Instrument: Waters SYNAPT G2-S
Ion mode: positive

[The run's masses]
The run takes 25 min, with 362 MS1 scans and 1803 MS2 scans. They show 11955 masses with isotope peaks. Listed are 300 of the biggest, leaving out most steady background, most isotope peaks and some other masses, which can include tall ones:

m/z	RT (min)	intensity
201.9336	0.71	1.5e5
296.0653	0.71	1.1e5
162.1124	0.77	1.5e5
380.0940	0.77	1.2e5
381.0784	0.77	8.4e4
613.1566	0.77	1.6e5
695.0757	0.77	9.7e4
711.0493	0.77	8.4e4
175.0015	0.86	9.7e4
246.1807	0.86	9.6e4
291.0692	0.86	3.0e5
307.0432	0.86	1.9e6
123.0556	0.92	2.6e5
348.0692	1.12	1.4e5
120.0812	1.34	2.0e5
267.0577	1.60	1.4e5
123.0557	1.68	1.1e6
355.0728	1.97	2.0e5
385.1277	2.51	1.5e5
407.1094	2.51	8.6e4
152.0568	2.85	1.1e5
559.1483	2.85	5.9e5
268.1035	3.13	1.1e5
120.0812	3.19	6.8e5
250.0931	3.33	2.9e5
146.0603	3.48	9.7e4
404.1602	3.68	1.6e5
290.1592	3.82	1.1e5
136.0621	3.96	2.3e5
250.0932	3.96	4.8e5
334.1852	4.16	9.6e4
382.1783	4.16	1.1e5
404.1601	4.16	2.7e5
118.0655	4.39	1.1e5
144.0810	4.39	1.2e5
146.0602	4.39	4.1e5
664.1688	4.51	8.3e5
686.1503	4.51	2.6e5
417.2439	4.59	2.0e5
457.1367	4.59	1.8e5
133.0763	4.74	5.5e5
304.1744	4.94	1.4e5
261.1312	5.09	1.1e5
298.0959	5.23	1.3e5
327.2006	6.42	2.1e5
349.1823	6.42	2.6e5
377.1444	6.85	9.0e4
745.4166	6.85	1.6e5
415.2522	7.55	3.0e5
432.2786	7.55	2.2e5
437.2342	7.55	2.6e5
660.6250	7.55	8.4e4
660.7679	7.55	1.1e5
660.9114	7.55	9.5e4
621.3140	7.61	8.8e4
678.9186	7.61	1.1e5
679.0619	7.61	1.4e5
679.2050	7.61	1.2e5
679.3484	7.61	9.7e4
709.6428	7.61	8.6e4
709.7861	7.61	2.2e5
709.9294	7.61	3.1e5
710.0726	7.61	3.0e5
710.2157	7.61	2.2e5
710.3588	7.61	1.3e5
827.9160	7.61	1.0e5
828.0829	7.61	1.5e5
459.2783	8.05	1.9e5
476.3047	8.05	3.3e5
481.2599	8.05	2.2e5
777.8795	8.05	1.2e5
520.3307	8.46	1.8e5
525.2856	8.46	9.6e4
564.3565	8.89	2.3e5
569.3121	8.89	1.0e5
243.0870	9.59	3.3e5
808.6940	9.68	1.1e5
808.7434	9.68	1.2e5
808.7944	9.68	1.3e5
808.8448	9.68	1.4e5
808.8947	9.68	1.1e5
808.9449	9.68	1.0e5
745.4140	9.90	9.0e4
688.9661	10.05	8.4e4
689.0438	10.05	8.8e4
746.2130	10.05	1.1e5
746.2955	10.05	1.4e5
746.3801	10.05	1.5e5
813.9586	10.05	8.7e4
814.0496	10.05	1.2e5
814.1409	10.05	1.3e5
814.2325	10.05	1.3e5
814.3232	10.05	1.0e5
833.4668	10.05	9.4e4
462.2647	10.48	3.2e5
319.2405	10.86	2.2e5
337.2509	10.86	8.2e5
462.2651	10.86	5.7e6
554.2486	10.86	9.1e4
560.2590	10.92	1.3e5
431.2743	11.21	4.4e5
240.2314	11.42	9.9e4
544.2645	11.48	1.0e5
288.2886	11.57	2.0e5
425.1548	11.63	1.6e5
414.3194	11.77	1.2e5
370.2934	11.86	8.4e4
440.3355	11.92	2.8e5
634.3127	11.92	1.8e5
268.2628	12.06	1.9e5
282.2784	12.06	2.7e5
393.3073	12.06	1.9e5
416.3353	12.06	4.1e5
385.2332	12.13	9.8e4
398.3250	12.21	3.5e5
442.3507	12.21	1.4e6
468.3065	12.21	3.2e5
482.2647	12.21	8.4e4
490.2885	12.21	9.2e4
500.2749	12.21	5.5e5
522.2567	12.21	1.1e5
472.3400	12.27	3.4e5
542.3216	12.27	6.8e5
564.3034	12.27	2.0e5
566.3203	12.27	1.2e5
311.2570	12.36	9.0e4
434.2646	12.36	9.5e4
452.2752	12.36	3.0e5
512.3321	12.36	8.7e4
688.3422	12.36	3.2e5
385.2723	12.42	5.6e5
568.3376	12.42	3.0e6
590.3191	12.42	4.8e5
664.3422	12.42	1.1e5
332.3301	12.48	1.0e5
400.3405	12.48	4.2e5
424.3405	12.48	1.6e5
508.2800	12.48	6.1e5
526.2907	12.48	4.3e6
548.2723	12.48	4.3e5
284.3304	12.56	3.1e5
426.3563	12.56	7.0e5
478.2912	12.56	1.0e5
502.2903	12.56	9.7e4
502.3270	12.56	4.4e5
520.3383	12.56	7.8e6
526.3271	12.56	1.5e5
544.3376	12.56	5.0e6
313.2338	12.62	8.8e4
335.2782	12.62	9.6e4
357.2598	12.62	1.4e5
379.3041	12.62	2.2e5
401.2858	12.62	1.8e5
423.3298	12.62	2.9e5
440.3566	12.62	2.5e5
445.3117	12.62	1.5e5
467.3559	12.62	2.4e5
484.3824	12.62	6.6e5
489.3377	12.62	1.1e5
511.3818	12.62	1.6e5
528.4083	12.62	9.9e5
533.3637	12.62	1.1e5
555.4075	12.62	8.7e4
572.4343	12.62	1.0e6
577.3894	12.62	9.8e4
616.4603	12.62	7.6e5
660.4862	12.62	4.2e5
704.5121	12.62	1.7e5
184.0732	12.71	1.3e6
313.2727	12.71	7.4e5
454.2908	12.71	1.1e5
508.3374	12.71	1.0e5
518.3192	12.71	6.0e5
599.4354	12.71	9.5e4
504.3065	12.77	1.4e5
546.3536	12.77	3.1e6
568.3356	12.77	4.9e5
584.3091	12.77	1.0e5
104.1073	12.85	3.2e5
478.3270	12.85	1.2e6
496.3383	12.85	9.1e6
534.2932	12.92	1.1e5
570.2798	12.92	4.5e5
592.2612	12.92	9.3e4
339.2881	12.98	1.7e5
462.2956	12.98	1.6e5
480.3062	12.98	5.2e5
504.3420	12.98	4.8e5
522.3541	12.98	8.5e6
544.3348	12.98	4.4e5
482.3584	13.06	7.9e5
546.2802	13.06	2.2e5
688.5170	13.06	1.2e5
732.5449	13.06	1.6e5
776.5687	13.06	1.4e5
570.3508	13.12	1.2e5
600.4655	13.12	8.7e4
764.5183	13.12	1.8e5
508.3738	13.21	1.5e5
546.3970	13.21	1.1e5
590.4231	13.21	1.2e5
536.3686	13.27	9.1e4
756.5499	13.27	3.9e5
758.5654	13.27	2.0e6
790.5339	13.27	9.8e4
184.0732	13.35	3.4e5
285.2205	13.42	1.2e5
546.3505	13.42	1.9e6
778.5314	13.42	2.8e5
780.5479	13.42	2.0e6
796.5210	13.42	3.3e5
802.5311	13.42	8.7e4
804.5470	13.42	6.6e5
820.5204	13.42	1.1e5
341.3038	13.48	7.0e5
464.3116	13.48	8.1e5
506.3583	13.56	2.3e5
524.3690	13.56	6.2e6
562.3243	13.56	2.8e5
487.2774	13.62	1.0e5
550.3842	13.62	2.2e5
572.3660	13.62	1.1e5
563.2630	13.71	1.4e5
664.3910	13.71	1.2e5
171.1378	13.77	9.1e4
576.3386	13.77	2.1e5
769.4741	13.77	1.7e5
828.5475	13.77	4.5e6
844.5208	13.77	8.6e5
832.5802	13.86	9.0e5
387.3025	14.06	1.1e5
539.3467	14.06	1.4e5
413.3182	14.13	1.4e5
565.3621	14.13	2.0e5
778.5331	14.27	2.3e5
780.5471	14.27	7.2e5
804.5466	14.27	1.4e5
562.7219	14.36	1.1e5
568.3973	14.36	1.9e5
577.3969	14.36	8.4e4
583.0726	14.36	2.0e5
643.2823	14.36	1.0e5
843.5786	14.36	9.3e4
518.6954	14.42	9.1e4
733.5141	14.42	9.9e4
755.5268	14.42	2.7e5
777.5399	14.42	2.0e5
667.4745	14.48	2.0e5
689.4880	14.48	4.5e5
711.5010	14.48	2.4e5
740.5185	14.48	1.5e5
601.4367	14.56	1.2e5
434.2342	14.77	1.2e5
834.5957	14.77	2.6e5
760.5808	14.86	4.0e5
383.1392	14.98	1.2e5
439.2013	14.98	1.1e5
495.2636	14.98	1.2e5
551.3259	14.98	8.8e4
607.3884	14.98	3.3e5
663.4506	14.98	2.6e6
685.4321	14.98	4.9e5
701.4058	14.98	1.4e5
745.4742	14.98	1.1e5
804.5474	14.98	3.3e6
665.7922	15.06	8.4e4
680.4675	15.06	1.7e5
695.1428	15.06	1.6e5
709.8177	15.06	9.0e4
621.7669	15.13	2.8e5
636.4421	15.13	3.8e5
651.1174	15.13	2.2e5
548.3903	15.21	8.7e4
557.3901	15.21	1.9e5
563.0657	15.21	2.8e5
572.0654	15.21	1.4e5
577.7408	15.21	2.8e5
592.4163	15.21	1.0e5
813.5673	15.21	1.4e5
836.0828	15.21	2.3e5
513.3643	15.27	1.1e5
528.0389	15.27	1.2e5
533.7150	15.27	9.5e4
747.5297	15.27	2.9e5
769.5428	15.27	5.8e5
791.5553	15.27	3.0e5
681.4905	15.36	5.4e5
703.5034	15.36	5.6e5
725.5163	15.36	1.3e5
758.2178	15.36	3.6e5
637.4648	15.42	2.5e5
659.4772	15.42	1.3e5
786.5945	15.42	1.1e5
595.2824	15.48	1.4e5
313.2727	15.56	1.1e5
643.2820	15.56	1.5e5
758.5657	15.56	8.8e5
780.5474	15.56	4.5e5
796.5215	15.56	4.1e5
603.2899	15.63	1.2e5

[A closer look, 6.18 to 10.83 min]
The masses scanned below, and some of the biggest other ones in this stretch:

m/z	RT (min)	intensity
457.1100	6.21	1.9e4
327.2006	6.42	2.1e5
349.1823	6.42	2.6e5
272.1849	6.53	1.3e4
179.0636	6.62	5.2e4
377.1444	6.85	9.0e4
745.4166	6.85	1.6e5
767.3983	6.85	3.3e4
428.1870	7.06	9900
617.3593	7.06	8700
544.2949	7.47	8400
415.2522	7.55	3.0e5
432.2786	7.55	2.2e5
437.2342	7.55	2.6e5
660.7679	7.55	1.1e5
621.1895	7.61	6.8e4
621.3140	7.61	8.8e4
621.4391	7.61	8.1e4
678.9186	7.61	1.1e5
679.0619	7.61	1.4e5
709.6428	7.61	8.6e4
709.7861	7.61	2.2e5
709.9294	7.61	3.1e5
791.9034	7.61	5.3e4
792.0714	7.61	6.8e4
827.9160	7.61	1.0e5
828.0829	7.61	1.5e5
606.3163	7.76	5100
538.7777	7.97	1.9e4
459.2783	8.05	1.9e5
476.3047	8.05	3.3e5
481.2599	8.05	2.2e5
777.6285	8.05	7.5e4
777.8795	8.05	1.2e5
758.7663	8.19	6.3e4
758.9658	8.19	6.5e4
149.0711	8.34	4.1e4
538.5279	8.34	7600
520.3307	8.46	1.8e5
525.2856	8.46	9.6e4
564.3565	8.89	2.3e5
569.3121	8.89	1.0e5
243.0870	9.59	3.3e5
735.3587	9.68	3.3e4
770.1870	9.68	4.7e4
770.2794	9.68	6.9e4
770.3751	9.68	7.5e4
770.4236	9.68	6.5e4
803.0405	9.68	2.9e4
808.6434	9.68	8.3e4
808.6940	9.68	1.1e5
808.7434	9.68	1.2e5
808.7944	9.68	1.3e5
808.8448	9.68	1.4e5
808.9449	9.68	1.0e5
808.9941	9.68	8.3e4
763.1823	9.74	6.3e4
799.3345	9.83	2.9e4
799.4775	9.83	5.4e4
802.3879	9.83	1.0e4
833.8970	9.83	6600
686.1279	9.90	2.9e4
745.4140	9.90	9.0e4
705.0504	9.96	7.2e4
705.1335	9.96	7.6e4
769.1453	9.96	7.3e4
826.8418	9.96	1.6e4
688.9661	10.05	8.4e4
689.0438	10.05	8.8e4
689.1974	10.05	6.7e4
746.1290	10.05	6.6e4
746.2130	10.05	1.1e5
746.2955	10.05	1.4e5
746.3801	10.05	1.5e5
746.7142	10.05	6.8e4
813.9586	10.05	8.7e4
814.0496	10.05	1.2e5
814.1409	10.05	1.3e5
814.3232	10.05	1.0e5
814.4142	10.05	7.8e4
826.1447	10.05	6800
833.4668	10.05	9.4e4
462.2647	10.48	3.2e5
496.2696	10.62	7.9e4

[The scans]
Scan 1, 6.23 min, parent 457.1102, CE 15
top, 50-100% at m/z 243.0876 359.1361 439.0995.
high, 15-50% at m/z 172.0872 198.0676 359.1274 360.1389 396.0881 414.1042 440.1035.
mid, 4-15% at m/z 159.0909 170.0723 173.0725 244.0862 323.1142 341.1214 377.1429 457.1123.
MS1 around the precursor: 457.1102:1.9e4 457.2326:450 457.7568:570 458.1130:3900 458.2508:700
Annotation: C17H22N4O9P+; most likely C17H21N4O9P as [M+H]+. No structure assigned. Estimated probability 0.95. Likely class: Pteridines and derivatives.
Peaks: 159.0909: C10H11N2+; 172.0872: C10H10N3+; 359.1361: C17H19N4O5+ (loss of H3PO4); 414.1042: C16H21N3O8P+ (loss of HNCO); 439.0995: C17H20N4O8P+ (loss of H2O); 457.1123: precursor
Possible structures for C17H21N4O9P [M+H]+ (probability): 29% flavin mononucleotide, Cc1cc2nc3c(O)nc(=O)nc-3n(CC(O)C(O)C(O)COP(=O)(O)O)c2cc1C; 6% Cc1cc2nc3c(=O)[nH]c(=O)nc-3n(CC(O)C(O)C(CO)OP(=O)(O)O)c2cc1C; 6% Cc1ccc2c(nc3c(=O)[nH]c(=O)nc-3n2CC(O)C(O)C(O)COP(=O)(O)O)c1C; 6% Cc1cc2nc3c(=O)[nH]c(=O)nc-3n(CC(O)C(OP(=O)(O)O)C(O)CO)c2cc1C; 5% Cc1cc2nc3c(=O)n(P(=O)(O)O)c(=O)nc-3n(CC(O)C(O)C(O)CO)c2cc1C; 48% something else

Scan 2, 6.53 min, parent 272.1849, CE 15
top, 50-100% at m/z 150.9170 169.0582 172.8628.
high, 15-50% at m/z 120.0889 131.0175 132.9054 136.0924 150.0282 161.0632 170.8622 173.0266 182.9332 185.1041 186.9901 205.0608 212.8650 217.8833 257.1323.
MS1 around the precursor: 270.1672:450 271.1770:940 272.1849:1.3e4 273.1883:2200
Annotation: Not annotated.

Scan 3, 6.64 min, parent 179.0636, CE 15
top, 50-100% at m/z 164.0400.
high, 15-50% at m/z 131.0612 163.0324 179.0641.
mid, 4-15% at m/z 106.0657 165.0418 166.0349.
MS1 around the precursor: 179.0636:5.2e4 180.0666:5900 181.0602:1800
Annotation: Ion formula probably C9H11N2S+. Estimated probability 0.50.
Peaks: 106.0657: C7H8N+ (loss of C2H3NS); 131.0612: C8H7N2+ (loss of CH4S); 163.0324: C8H7N2S+ (loss of CH4); 164.0400: C8H8N2S+•; 179.0641: precursor

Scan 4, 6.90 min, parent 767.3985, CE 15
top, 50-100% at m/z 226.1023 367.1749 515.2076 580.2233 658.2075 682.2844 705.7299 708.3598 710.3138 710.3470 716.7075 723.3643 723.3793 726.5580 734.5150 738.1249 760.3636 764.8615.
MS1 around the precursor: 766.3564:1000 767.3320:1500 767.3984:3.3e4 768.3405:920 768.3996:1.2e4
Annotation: Ion formula probably C31H56N10NaO11+. This ion alone may not settle the call. Some main peaks are unassigned, so the spectrum may be mixed.

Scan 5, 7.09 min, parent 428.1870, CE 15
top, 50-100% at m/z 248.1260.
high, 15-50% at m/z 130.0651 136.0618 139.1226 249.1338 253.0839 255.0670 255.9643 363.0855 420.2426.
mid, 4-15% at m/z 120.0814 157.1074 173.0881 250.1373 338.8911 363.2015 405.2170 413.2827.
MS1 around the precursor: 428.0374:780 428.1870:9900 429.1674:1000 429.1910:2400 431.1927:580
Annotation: Losses from the precursor: C6H12O6 to 248.1260. Small ions: 139.1226 C8H15N2+, 130.0651 C9H8N+, 120.0814 C8H10N+. Commonly read as 130.0651 (indole methylene), though other structures fit.

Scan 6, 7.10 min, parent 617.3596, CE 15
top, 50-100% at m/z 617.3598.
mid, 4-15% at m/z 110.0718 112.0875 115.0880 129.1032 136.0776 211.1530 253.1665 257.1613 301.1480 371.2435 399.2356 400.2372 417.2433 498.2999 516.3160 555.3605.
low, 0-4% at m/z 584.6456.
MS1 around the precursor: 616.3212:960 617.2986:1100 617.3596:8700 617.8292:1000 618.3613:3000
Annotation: Small ions: 129.1032 C6H13N2O+, 115.0880 C5H11N2O+. The spectrum may be mixed.

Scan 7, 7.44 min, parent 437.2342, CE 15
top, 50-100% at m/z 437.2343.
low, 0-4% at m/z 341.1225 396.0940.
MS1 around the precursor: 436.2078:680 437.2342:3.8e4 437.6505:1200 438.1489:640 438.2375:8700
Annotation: Ion formula C18H38NaO10+; adduct and structure open. This ion alone may not settle the call.

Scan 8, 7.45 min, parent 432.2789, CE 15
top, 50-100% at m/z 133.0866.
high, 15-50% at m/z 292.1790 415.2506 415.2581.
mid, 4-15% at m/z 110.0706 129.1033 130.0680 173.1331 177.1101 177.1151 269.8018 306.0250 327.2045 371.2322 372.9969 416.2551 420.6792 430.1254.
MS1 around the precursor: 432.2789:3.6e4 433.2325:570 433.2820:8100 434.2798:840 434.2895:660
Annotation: Elutes with scan 7, and together they fit one molecule, C18H38O10, as [M+Na]+ there and [M+NH4]+ here. [M+NH4]+ of C18H38O10, probably Nonaethylene glycol, OCCOCCOCCOCCOCCOCCOCCOCCOCCO. Estimated probability 0.86. Likely class: Organooxygen compounds. This scan alone may not settle the call.
Peaks: 133.0866: C6H13O3+ (piece *CCOCCOCCO); 173.1331: C13H17+; 177.1151: C11H15NO+•
Possible structures for C18H38O10 [M+NH4]+ (probability): 86% Nonaethylene glycol, OCCOCCOCCOCCOCCOCCOCCOCCOCCO; 14% something else

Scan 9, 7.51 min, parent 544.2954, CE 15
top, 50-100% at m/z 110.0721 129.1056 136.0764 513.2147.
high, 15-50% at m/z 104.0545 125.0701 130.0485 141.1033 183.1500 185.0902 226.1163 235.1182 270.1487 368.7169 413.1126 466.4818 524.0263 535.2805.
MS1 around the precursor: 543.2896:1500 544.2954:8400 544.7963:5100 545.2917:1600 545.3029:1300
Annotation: Small ions: 141.1033 C7H13N2O+, 136.0764 C8H10NO+. Commonly read as 136.0764 (tyrosine immonium), though other structures fit. The spectrum may be mixed.

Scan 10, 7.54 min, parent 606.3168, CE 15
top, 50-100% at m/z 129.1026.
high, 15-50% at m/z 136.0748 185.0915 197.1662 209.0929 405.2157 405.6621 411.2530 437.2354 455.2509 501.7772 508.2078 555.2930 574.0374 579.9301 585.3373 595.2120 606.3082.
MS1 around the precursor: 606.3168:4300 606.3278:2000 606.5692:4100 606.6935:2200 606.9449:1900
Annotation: Unknown. The spectrum may be mixed.

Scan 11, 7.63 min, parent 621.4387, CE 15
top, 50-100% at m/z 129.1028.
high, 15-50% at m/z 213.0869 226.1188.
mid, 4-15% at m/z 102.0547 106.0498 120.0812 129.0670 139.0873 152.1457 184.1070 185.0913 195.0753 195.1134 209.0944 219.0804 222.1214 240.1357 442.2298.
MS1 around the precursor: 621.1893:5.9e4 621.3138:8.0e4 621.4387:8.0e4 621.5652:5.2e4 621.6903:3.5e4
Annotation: Small ions: 120.0812 C8H10N+, 106.0498 C3H8NO3+, 102.0547 C4H8NO2+. The spectrum may be mixed.

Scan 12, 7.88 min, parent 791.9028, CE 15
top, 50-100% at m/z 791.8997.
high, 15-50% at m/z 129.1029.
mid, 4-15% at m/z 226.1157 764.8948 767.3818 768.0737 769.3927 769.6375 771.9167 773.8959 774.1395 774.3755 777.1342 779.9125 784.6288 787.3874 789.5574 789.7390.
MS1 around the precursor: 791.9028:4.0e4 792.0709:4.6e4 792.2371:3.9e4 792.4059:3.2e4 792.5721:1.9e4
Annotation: Losses from the precursor: HCN to 764.8948. The spectrum may be mixed.

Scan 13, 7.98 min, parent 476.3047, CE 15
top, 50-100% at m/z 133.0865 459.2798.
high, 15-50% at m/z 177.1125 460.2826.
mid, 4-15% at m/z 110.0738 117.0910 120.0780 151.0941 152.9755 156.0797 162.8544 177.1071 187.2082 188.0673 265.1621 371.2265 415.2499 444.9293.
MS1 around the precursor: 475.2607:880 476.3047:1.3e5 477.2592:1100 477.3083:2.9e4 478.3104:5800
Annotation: [M+NH4]+ of C20H42O11, probably decaethylene glycol, OCCOCCOCCOCCOCCOCCOCCOCCOCCOCCO. Estimated probability 0.85.
Peaks: 117.0910: C6H13O2+; 133.0865: C6H13O3+ (piece *CCOCCOCCO); 177.1125: C8H17O4+ (piece *CCOCCOCCOCCO); 371.2265: C16H35O9+ (piece *OCCOCCOCCOCCOCCOCCOCCOCCO); 459.2798: C20H43O11+ (loss of NH3)
Possible structures for C20H42O11 [M+NH4]+ (probability): 85% decaethylene glycol, OCCOCCOCCOCCOCCOCCOCCOCCOCCOCCO; 15% something else

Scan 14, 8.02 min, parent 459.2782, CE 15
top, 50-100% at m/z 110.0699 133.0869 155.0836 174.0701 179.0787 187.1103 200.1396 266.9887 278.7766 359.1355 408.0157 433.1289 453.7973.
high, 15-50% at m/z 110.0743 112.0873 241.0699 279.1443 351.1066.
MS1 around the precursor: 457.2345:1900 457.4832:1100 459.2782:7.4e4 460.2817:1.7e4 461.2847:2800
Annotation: Appears at about the same time as scan 13, and the two masses fit one molecule, C20H42O11, as [M+NH4]+ there and [M+H]+ here. So this ion is probably C20H43O11+.

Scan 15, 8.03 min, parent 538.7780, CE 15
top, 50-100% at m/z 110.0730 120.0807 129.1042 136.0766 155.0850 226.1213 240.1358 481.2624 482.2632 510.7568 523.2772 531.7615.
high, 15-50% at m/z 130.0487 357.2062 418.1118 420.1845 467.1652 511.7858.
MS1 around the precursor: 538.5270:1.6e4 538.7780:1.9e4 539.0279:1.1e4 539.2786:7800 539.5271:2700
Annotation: Small ions: 136.0766 C8H10NO+, 120.0807 C8H10N+. Commonly read as 136.0766 (tyrosine immonium), 120.0807 (phenylalanine immonium), though other structures fit. The spectrum may be mixed.

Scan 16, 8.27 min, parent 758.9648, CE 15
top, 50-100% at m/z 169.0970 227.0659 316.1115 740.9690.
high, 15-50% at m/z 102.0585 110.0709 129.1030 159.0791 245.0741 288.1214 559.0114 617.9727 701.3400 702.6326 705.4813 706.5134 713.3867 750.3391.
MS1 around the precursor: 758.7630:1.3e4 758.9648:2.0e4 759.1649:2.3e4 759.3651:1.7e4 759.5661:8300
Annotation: Small ions: 129.1030 C6H13N2O+, 110.0709 C5H8N3+. Commonly read as 110.0709 (histidine immonium), though other structures fit. The spectrum may be mixed.

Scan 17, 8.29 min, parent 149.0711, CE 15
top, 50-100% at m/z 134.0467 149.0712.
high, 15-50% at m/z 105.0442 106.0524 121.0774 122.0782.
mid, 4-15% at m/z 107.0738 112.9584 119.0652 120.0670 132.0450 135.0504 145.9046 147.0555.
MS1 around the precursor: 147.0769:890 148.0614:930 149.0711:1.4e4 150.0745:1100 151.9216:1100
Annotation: C8H9N2O+; most likely C8H8N2O as [M+H]+. No structure assigned. Estimated probability 0.95.
Peaks: 105.0442: C6H5N2+ (loss of C2H4O); 106.0524: C6H6N2+•; 121.0774: C7H9N2+ (loss of CO); 132.0450: C8H6NO+ (loss of NH3); 134.0467: C7H6N2O+•; 149.0712: precursor
Possible structures for C8H8N2O [M+H]+ (probability): 50% 5-methyl-1,3-dihydrobenzimidazol-2-one, Cc1ccc2[nH]c(=O)[nH]c2c1; 9% 4-methyl-1,3-dihydrobenzimidazol-2-one, Cc1cccc2[nH]c(=O)[nH]c12; 41% something else

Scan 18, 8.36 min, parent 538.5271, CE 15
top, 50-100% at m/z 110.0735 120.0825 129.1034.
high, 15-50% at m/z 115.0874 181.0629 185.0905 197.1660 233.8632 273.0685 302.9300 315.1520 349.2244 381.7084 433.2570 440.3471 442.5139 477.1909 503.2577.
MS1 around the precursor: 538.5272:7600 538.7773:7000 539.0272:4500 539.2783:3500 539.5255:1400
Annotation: Small ions: 129.1034 C6H13N2O+, 115.0874 C5H11N2O+. The spectrum may be mixed.

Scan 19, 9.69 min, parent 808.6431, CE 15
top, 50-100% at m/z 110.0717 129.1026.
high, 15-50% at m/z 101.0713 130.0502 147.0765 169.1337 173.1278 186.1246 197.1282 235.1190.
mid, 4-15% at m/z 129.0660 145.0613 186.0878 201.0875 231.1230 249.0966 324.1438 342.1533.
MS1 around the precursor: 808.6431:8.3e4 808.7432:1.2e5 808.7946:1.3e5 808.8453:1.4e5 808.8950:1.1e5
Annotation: Small ions: 147.0765 C5H11N2O3+, 130.0502 C5H8NO3+, 101.0713 C4H9N2O+. The spectrum may be mixed.

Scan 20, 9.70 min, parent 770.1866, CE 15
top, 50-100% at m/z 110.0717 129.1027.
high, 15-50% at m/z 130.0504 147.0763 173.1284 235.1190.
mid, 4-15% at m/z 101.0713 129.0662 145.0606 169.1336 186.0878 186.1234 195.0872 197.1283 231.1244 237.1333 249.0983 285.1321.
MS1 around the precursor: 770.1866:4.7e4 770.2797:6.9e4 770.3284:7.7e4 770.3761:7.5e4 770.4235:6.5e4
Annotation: Small ions: 147.0763 C5H11N2O3+, 145.0606 C5H9N2O3+, 130.0504 C5H8NO3+, 101.0713 C4H9N2O+. The spectrum may be mixed.

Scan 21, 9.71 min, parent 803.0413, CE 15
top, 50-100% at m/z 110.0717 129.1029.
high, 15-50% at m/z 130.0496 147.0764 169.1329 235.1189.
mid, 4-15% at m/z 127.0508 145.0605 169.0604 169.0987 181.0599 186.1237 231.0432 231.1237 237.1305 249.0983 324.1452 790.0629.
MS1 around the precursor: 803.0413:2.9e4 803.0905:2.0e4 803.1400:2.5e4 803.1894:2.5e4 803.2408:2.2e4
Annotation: Small ions: 147.0764 C5H11N2O3+, 145.0605 C5H9N2O3+, 130.0496 C5H8NO3+. The spectrum may be mixed.

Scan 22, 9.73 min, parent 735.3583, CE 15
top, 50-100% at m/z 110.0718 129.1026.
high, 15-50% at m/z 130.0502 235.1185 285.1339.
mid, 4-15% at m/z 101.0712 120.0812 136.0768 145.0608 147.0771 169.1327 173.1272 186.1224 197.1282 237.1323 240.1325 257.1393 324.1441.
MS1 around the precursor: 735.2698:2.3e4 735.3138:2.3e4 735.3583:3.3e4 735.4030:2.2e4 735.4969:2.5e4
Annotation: Small ions: 145.0608 C5H9N2O3+, 136.0768 C8H10NO+, 130.0502 C5H8NO3+, 120.0812 C8H10N+, 101.0712 C4H9N2O+. Tentative formulas, best first: C27H55N6O17+, score 0.23. The spectrum may be mixed.

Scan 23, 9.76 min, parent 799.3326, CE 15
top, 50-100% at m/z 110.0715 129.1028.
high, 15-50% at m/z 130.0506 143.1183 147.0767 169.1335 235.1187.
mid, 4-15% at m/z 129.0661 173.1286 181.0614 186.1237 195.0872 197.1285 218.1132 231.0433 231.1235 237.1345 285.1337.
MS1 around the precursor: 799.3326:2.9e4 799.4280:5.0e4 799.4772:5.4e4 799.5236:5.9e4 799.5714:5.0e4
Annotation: Small ions: 130.0506 C5H8NO3+. The spectrum may be mixed.

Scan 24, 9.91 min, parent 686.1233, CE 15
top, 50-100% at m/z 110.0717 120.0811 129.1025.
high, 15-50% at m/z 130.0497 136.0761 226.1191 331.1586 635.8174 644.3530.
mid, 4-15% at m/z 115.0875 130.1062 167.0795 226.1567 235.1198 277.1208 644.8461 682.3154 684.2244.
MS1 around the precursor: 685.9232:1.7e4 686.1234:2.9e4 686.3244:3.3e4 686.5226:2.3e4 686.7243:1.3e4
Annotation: Small ions: 130.0497 C5H8NO3+, 120.0811 C8H10N+, 115.0875 C5H11N2O+. Commonly read as 120.0811 (phenylalanine immonium), though other structures fit. The spectrum may be mixed.

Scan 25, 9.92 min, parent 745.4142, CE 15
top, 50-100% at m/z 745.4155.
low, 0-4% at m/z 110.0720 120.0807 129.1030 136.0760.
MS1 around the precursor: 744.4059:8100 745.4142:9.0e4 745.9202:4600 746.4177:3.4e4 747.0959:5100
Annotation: Ion formula probably C31H57N10O11+. This scan alone may not settle the call. Estimated probability 0.78. The spectrum may be mixed.
Peaks: 110.0720: C5H8N3+; 120.0807: C8H10N+; 129.1030: C6H13N2O+; 136.0760: C8H10NO+; 745.4155: precursor

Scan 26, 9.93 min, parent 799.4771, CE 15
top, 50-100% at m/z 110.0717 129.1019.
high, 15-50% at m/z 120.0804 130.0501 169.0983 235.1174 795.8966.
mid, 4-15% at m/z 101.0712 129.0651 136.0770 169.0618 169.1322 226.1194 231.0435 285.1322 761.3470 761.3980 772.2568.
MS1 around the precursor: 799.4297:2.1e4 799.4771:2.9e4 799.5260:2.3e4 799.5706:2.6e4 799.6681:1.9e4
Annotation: Small ions: 136.0770 C8H10NO+, 130.0501 C5H8NO3+, 120.0804 C8H10N+, 101.0712 C4H9N2O+. Commonly read as 120.0804 (phenylalanine immonium), though other structures fit. The spectrum may be mixed.

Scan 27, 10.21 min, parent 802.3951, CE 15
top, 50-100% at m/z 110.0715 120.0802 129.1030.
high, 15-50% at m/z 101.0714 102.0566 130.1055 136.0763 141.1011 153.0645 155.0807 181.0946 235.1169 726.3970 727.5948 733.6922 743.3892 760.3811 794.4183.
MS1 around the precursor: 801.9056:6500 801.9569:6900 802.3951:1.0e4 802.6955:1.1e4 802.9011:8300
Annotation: Small ions: 129.1030 C6H13N2O+, 101.0714 C4H9N2O+. The spectrum may be mixed.

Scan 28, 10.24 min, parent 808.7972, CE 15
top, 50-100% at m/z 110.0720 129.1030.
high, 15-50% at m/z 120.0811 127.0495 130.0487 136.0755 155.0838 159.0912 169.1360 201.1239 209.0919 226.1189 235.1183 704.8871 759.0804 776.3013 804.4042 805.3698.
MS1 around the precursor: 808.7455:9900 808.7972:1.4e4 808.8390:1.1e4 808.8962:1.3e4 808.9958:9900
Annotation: Small ions: 129.1030 C6H13N2O+, 120.0811 C8H10N+. Commonly read as 120.0811 (phenylalanine immonium), though other structures fit. The spectrum may be mixed.

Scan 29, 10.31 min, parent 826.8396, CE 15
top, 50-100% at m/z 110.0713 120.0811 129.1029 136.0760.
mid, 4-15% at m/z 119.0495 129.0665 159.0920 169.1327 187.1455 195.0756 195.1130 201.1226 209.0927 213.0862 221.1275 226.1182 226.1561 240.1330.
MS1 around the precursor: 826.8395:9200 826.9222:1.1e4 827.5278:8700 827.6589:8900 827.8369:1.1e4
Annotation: Small ions: 159.0920 C10H11N2+, 120.0811 C8H10N+. Commonly read as 120.0811 (phenylalanine immonium), though other structures fit. The spectrum may be mixed.

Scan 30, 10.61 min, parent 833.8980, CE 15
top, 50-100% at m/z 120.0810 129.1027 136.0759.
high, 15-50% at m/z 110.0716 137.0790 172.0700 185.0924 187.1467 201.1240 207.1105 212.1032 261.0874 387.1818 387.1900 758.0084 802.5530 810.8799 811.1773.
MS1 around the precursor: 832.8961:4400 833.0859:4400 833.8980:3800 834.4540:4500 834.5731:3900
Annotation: Small ions: 120.0810 C8H10N+. Commonly read as 120.0810 (phenylalanine immonium), though other structures fit. The spectrum may be mixed.

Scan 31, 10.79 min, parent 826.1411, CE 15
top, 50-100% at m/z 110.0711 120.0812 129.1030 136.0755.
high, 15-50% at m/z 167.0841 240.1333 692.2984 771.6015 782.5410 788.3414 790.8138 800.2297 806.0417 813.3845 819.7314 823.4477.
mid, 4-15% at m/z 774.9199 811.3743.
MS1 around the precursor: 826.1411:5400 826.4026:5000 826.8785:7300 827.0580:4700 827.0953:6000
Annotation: Small ions: 129.1030 C6H13N2O+, 120.0812 C8H10N+. Commonly read as 120.0812 (phenylalanine immonium), though other structures fit. The spectrum may be mixed.

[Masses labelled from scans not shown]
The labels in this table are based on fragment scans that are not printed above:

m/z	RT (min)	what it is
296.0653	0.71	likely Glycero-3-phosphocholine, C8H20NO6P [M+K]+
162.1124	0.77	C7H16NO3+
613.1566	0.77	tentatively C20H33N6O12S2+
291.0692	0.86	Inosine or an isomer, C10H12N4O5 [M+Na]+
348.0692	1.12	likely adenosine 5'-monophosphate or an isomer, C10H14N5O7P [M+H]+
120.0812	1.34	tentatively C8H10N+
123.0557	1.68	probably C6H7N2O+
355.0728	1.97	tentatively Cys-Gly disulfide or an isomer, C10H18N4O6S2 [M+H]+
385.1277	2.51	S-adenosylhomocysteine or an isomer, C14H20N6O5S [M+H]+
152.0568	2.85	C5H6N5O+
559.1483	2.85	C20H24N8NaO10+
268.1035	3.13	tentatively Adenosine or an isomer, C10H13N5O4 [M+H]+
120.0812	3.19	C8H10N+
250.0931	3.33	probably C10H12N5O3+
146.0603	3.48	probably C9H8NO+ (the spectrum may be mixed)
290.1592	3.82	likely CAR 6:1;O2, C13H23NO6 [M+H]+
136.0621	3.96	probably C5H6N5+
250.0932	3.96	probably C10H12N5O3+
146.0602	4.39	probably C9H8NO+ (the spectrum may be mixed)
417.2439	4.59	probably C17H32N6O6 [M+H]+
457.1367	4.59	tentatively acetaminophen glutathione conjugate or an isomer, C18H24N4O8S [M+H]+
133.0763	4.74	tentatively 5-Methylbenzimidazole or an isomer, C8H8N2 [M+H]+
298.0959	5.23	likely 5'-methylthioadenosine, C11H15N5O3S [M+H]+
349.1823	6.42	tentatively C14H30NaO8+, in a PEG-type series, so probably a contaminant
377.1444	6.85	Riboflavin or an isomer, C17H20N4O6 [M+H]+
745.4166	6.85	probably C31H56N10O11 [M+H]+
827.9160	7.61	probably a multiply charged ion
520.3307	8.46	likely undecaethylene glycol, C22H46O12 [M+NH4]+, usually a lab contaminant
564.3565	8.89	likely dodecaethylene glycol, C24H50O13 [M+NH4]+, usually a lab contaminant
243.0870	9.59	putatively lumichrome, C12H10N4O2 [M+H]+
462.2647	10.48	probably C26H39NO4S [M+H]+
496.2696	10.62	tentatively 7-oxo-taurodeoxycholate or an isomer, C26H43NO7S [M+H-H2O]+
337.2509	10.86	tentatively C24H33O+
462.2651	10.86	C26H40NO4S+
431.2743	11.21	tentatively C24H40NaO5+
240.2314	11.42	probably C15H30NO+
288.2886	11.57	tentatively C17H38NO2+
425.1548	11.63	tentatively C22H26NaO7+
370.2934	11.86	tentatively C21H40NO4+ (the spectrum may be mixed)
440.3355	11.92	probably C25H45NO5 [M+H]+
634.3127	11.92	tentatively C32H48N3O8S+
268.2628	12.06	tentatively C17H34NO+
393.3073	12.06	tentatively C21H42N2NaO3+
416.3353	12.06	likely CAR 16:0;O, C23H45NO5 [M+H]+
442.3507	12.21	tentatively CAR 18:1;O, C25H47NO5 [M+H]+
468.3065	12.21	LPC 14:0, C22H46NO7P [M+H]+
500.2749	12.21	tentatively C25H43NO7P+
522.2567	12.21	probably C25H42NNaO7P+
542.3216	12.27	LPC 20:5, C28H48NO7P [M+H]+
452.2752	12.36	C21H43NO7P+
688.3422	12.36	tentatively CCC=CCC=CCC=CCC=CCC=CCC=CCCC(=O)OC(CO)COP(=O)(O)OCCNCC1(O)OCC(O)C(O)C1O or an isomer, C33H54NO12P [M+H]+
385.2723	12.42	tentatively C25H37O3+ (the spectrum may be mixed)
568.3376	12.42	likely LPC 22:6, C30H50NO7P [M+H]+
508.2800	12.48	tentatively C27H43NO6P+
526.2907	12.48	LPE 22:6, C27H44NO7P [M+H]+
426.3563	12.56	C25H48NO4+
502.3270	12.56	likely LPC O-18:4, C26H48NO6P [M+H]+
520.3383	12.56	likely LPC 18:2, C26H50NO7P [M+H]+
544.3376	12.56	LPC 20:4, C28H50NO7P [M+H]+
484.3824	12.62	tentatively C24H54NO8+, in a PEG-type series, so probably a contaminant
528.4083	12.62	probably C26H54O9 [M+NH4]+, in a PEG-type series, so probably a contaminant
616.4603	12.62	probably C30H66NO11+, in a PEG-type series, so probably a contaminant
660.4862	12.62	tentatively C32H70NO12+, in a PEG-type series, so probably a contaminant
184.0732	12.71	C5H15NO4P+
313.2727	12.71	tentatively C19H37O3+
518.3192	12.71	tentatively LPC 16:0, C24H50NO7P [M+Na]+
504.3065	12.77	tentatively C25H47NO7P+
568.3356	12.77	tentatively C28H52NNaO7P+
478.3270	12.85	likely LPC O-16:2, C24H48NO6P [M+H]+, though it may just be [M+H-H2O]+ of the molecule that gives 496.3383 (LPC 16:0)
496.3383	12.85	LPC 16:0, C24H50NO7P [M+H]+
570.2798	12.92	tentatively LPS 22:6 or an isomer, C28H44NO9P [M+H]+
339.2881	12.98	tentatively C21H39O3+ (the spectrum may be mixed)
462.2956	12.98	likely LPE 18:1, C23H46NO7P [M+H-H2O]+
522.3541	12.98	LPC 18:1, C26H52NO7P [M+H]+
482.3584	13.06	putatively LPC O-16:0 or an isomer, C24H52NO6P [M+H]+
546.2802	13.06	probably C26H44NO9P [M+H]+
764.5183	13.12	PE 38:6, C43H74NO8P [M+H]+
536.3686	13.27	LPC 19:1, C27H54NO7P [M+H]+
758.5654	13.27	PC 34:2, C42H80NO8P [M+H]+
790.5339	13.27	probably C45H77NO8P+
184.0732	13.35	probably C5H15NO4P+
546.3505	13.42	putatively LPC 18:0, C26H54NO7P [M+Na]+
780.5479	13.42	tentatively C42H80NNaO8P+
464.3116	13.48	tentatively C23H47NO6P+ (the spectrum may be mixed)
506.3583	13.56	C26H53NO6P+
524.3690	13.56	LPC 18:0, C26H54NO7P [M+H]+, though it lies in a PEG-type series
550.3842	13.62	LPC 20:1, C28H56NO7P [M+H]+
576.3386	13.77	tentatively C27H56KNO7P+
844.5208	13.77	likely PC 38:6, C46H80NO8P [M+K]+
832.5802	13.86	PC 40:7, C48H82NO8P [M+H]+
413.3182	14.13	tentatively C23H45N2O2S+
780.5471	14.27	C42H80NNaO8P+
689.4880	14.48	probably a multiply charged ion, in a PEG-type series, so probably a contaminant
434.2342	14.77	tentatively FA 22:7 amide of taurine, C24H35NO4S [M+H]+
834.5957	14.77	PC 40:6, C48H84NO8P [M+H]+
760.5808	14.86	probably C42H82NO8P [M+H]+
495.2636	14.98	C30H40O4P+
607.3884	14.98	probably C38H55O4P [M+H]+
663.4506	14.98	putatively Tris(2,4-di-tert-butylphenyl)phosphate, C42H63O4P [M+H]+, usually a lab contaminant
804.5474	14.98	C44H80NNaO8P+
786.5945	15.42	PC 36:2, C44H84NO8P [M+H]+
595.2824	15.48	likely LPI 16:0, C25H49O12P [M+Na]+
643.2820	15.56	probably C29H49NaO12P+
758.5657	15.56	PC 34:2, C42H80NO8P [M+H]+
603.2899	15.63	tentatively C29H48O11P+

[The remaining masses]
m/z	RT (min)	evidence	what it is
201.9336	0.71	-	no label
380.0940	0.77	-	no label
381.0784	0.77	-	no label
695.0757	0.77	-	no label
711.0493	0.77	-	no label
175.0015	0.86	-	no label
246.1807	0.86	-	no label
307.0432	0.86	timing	probably [M+K]+ of the molecule that gives 291.0692 (Inosine or an isomer)
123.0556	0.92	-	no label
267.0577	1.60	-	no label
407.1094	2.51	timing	probably [M+Na]+ of the molecule that gives 385.1277 (S-adenosylhomocysteine or an isomer)
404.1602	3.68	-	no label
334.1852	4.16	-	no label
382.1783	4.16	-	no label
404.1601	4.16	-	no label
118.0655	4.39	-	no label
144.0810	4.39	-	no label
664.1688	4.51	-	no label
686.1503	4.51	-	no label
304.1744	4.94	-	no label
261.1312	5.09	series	likely an ethoxylated polymer, one of a series 44.026 Da apart in neutral mass
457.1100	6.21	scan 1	probably C17H21N4O9P [M+H]+
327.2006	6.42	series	likely an ethoxylated polymer, one of a series 44.026 Da apart in neutral mass
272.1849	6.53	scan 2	no label
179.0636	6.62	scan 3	tentatively C9H11N2S+
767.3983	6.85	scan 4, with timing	probably [M+Na]+ of the molecule that gives 745.4166 (C31H56N10O11)
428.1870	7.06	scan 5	no label
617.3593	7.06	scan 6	no label
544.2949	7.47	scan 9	no label
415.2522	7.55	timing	probably [M+H]+ of the molecule that gives 432.2786 (likely Nonaethylene glycol), usually a lab contaminant
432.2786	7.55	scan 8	likely Nonaethylene glycol, C18H38O10 [M+NH4]+, usually a lab contaminant
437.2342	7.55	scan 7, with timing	probably [M+Na]+ of the molecule that gives 432.2786 (likely Nonaethylene glycol), usually a lab contaminant
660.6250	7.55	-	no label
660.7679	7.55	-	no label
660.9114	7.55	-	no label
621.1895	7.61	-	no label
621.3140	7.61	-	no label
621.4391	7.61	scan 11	no label
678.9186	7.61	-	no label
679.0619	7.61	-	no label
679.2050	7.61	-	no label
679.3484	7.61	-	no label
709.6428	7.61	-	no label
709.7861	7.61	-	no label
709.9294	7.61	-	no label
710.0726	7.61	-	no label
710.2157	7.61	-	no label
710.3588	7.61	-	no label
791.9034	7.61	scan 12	no label
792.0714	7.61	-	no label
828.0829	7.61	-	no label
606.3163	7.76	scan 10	no label
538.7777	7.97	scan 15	no label
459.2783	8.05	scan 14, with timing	probably [M+H]+ of the molecule that gives 476.3047 (likely decaethylene glycol), usually a lab contaminant
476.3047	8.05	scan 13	likely decaethylene glycol, C20H42O11 [M+NH4]+, usually a lab contaminant
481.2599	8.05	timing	probably [M+Na]+ of the molecule that gives 476.3047 (likely decaethylene glycol), usually a lab contaminant
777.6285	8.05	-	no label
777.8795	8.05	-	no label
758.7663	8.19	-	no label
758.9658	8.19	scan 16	no label
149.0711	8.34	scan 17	probably C8H8N2O [M+H]+
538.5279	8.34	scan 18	no label
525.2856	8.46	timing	probably [M+Na]+ of the molecule that gives 520.3307 (likely undecaethylene glycol), usually a lab contaminant
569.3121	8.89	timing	probably [M+Na]+ of the molecule that gives 564.3565 (likely dodecaethylene glycol), usually a lab contaminant
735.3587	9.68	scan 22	no label
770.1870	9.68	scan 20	no label
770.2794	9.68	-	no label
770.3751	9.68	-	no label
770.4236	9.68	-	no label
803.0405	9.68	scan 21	no label
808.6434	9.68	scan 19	no label
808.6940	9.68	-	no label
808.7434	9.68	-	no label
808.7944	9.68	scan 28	no label
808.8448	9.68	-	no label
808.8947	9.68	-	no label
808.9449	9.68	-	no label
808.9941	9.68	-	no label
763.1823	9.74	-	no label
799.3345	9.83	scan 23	no label
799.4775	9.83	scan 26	no label
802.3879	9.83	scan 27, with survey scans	probably an isotope peak of 801.3789
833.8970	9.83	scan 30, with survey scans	probably an isotope peak of 833.5773
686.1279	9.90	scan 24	no label
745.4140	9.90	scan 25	tentatively C31H57N10O11+ (the spectrum may be mixed)
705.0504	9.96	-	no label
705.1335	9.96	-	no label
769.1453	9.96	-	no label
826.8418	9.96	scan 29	no label
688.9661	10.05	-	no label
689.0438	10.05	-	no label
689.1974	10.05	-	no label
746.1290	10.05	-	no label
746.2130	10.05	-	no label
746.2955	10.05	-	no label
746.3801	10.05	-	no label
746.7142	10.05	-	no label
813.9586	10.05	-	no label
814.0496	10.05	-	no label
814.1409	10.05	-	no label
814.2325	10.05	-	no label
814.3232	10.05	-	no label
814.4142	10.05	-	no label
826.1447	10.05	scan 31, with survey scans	probably an isotope peak of 825.8238
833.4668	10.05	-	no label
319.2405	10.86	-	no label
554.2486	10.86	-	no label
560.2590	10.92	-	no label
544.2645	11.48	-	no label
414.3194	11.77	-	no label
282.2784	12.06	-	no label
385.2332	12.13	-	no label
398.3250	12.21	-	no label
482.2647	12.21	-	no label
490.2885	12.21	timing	probably [M+Na]+ of the molecule that gives 468.3065 (LPC 14:0)
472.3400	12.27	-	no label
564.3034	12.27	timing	probably [M+Na]+ of the molecule that gives 542.3216 (LPC 20:5)
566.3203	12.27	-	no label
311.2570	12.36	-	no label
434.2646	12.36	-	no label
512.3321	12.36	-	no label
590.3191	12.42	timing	probably [M+Na]+ of the molecule that gives 568.3376 (likely LPC 22:6)
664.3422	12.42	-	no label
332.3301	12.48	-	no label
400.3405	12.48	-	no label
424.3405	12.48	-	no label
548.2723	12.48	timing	probably [M+Na]+ of the molecule that gives 526.2907 (LPE 22:6)
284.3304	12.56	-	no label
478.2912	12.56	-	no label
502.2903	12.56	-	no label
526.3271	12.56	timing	probably [M+H-H2O]+ of the molecule that gives 544.3376 (LPC 20:4)
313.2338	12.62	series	likely an ethoxylated polymer, one of a series 44.026 Da apart in neutral mass
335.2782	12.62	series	likely an ethoxylated polymer, one of a series 44.026 Da apart in neutral mass
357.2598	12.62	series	likely an ethoxylated polymer, one of a series 44.026 Da apart in neutral mass
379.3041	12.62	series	likely an ethoxylated polymer, one of a series 44.026 Da apart in neutral mass
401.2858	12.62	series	likely an ethoxylated polymer, one of a series 44.026 Da apart in neutral mass
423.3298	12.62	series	likely an ethoxylated polymer, one of a series 44.026 Da apart in neutral mass
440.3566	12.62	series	likely an ethoxylated polymer, one of a series 44.026 Da apart in neutral mass
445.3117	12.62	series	likely an ethoxylated polymer, one of a series 44.026 Da apart in neutral mass
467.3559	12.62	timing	probably [M+H]+ of the molecule that gives 484.3824 (tentatively C24H50O8), in a PEG-type series, so probably a contaminant
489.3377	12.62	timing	probably [M+Na]+ of the molecule that gives 484.3824 (tentatively C24H50O8), in a PEG-type series, so probably a contaminant
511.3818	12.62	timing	probably [M+H]+ of the molecule that gives 528.4083 (C26H54O9), in a PEG-type series, so probably a contaminant
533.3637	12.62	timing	probably [M+Na]+ of the molecule that gives 528.4083 (C26H54O9), in a PEG-type series, so probably a contaminant
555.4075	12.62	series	likely an ethoxylated polymer, one of a series 44.026 Da apart in neutral mass
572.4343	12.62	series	likely an ethoxylated polymer, one of a series 44.026 Da apart in neutral mass
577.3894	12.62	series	likely an ethoxylated polymer, one of a series 44.026 Da apart in neutral mass
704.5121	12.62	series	likely an ethoxylated polymer, one of a series 44.026 Da apart in neutral mass
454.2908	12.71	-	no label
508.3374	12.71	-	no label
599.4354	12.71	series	likely an ethoxylated polymer, one of a series 44.026 Da apart in neutral mass
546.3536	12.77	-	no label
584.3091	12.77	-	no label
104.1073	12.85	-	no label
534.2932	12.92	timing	probably [M+K]+ of the molecule that gives 496.3383 (LPC 16:0)
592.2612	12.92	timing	probably [M+Na]+ of the molecule that gives 570.2798 (tentatively LPS 22:6 or an isomer)
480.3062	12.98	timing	probably [M+H]+ of the molecule that gives 462.2956 (likely LPE 18:1)
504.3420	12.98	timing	probably [M+H-H2O]+ of the molecule that gives 522.3541 (LPC 18:1)
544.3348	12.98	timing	probably [M+Na]+ of the molecule that gives 522.3541 (LPC 18:1)
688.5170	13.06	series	likely an ethoxylated polymer, one of a series 44.026 Da apart in neutral mass
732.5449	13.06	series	likely an ethoxylated polymer, one of a series 44.026 Da apart in neutral mass
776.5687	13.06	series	likely an ethoxylated polymer, one of a series 44.026 Da apart in neutral mass
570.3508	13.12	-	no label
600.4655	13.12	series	likely an ethoxylated polymer, one of a series 44.026 Da apart in neutral mass
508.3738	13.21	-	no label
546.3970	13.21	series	likely an ethoxylated polymer, one of a series 44.026 Da apart in neutral mass
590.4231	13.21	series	likely an ethoxylated polymer, one of a series 44.026 Da apart in neutral mass
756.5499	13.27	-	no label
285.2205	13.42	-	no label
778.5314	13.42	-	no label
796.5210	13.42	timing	probably [M+K]+ of the molecule that gives 780.5479 (tentatively C42H80NO8P)
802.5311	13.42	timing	probably [M+2Na-H]+ of the molecule that gives 780.5479 (tentatively C42H80NO8P)
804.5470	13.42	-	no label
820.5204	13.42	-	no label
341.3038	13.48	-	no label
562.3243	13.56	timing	probably [M+K]+ of the molecule that gives 524.3690 (LPC 18:0), though it lies in a PEG-type series
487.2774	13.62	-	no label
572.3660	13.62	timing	probably [M+Na]+ of the molecule that gives 550.3842 (LPC 20:1)
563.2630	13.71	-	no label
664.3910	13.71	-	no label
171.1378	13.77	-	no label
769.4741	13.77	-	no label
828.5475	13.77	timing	probably [M+Na]+ of the molecule that gives 844.5208 (likely PC 38:6)
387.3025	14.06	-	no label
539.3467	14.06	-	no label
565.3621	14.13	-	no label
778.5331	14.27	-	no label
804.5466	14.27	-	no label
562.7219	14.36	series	likely an ethoxylated polymer, one of a series 44.026 Da apart in neutral mass
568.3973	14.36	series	likely an ethoxylated polymer, one of a series 44.026 Da apart in neutral mass
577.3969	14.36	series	likely an ethoxylated polymer, one of a series 44.026 Da apart in neutral mass
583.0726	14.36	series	likely an ethoxylated polymer, one of a series 44.026 Da apart in neutral mass
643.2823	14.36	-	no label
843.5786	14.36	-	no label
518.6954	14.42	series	likely an ethoxylated polymer, one of a series 44.026 Da apart in neutral mass
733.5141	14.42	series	likely an ethoxylated polymer, one of a series 44.026 Da apart in neutral mass
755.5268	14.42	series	likely an ethoxylated polymer, one of a series 44.026 Da apart in neutral mass
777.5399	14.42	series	likely an ethoxylated polymer, one of a series 44.026 Da apart in neutral mass
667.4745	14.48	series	likely an ethoxylated polymer, one of a series 44.026 Da apart in neutral mass
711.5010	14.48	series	likely an ethoxylated polymer, one of a series 44.026 Da apart in neutral mass
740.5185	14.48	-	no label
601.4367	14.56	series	likely an ethoxylated polymer, one of a series 44.026 Da apart in neutral mass
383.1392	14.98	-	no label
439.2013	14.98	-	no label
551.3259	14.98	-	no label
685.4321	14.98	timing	probably [M+Na]+ of the molecule that gives 663.4506 (putatively Tris(2,4-di-tert-butylphenyl)phosphate), usually a lab contaminant
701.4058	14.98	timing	probably [M+K]+ of the molecule that gives 663.4506 (putatively Tris(2,4-di-tert-butylphenyl)phosphate), usually a lab contaminant
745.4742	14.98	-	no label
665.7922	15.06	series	likely an ethoxylated polymer, one of a series 44.026 Da apart in neutral mass
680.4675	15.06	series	likely an ethoxylated polymer, one of a series 44.026 Da apart in neutral mass
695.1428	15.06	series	likely an ethoxylated polymer, one of a series 44.026 Da apart in neutral mass
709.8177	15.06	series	likely an ethoxylated polymer, one of a series 44.026 Da apart in neutral mass
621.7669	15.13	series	likely an ethoxylated polymer, one of a series 44.026 Da apart in neutral mass
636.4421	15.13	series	likely an ethoxylated polymer, one of a series 44.026 Da apart in neutral mass
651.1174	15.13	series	likely an ethoxylated polymer, one of a series 44.026 Da apart in neutral mass
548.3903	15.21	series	likely an ethoxylated polymer, one of a series 44.026 Da apart in neutral mass
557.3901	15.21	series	likely an ethoxylated polymer, one of a series 44.026 Da apart in neutral mass
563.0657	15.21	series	likely an ethoxylated polymer, one of a series 44.026 Da apart in neutral mass
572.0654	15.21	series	likely an ethoxylated polymer, one of a series 44.026 Da apart in neutral mass
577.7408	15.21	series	likely an ethoxylated polymer, one of a series 44.026 Da apart in neutral mass
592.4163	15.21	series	likely an ethoxylated polymer, one of a series 44.026 Da apart in neutral mass
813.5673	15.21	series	likely an ethoxylated polymer, one of a series 44.026 Da apart in neutral mass
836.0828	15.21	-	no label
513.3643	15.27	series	likely an ethoxylated polymer, one of a series 44.026 Da apart in neutral mass
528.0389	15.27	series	likely an ethoxylated polymer, one of a series 44.026 Da apart in neutral mass
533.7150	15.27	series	likely an ethoxylated polymer, one of a series 44.026 Da apart in neutral mass
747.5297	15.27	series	likely an ethoxylated polymer, one of a series 44.026 Da apart in neutral mass
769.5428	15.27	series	likely an ethoxylated polymer, one of a series 44.026 Da apart in neutral mass
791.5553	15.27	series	likely an ethoxylated polymer, one of a series 44.026 Da apart in neutral mass
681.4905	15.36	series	likely an ethoxylated polymer, one of a series 44.026 Da apart in neutral mass
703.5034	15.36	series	likely an ethoxylated polymer, one of a series 44.026 Da apart in neutral mass
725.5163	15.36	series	likely an ethoxylated polymer, one of a series 44.026 Da apart in neutral mass
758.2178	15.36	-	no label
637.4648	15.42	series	likely an ethoxylated polymer, one of a series 44.026 Da apart in neutral mass
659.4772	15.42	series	likely an ethoxylated polymer, one of a series 44.026 Da apart in neutral mass
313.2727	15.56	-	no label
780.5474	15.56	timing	probably [M+Na]+ of the molecule that gives 758.5657 (PC 34:2)
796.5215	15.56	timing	probably [M+K]+ of the molecule that gives 758.5657 (PC 34:2)

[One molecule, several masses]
- At 0.86 min, 2 masses probably come from one molecule, Inosine or an isomer (C10H12N4O5): 291.0692 [M+Na]+ and 307.0432 [M+K]+.
- At 2.51 min, 2 masses probably come from one molecule, S-adenosylhomocysteine or an isomer (C14H20N6O5S): 385.1277 [M+H]+ and 407.1094 [M+Na]+.
- At 6.85 min, 2 masses probably come from one molecule, C31H56N10O11: 745.4166 [M+H]+ and 767.3983 [M+Na]+.
- At 7.55 min, 3 masses probably come from one molecule, likely Nonaethylene glycol (C18H38O10), usually a lab contaminant: 432.2786 [M+NH4]+, 415.2522 [M+H]+ and 437.2342 [M+Na]+.
- At 8.05 min, 3 masses probably come from one molecule, likely decaethylene glycol (C20H42O11), usually a lab contaminant: 476.3047 [M+NH4]+, 459.2783 [M+H]+ and 481.2599 [M+Na]+.
- At 8.46 min, 2 masses probably come from one molecule, likely undecaethylene glycol (C22H46O12), usually a lab contaminant: 520.3307 [M+NH4]+ and 525.2856 [M+Na]+.
- At 8.89 min, 2 masses probably come from one molecule, likely dodecaethylene glycol (C24H50O13), usually a lab contaminant: 564.3565 [M+NH4]+ and 569.3121 [M+Na]+.
- At 12.21 min, 2 masses probably come from one molecule, LPC 14:0 (C22H46NO7P): 468.3065 [M+H]+ and 490.2885 [M+Na]+.
- At 12.27 min, 2 masses probably come from one molecule, LPC 20:5 (C28H48NO7P): 542.3216 [M+H]+ and 564.3034 [M+Na]+.
- At 12.42 min, 2 masses probably come from one molecule, likely LPC 22:6 (C30H50NO7P): 568.3376 [M+H]+ and 590.3191 [M+Na]+.
- At 12.48 min, 2 masses probably come from one molecule, LPE 22:6 (C27H44NO7P): 526.2907 [M+H]+ and 548.2723 [M+Na]+.
- At 12.56 min, 2 masses probably come from one molecule, LPC 20:4 (C28H50NO7P): 544.3376 [M+H]+ and 526.3271 [M+H-H2O]+.
- At 12.62 min, 3 masses probably come from one molecule, C26H54O9, in a PEG-type series, so probably a contaminant: 528.4083 [M+NH4]+, 511.3818 [M+H]+ and 533.3637 [M+Na]+.
- At 12.62 min, 3 masses probably come from one molecule, C24H50O8, in a PEG-type series, so probably a contaminant: 484.3824 [M+NH4]+, 467.3559 [M+H]+ and 489.3377 [M+Na]+.
- At 12.85 min, 2 masses probably come from one molecule, LPC 16:0 (C24H50NO7P): 496.3383 [M+H]+ and 534.2932 [M+K]+.
- At 12.92 min, 2 masses probably come from one molecule, tentatively LPS 22:6 or an isomer (C28H44NO9P): 570.2798 [M+H]+ and 592.2612 [M+Na]+.
- At 12.98 min, 3 masses probably come from one molecule, LPC 18:1 (C26H52NO7P): 522.3541 [M+H]+, 544.3348 [M+Na]+ and 504.3420 [M+H-H2O]+.
- At 12.98 min, 2 masses probably come from one molecule, likely LPE 18:1 (C23H46NO7P): 462.2956 [M+H-H2O]+ and 480.3062 [M+H]+.
- At 13.42 min, 3 masses probably come from one molecule, C42H80NO8P: 780.5479 [M+Na]+, 796.5210 [M+K]+ and 802.5311 [M+2Na-H]+.
- At 13.56 min, 2 masses probably come from one molecule, LPC 18:0 (C26H54NO7P), though it lies in a PEG-type series: 524.3690 [M+H]+ and 562.3243 [M+K]+.
- At 13.62 min, 2 masses probably come from one molecule, LPC 20:1 (C28H56NO7P): 550.3842 [M+H]+ and 572.3660 [M+Na]+.
- At 13.77 min, 2 masses probably come from one molecule, likely PC 38:6 (C46H80NO8P): 844.5208 [M+K]+ and 828.5475 [M+Na]+.
- At 14.98 min, 3 masses probably come from one molecule, putatively Tris(2,4-di-tert-butylphenyl)phosphate (C42H63O4P), usually a lab contaminant: 663.4506 [M+H]+, 685.4321 [M+Na]+ and 701.4058 [M+K]+.
- At 15.56 min, 3 masses probably come from one molecule, PC 34:2 (C42H80NO8P): 758.5657 [M+H]+, 780.5474 [M+Na]+ and 796.5215 [M+K]+.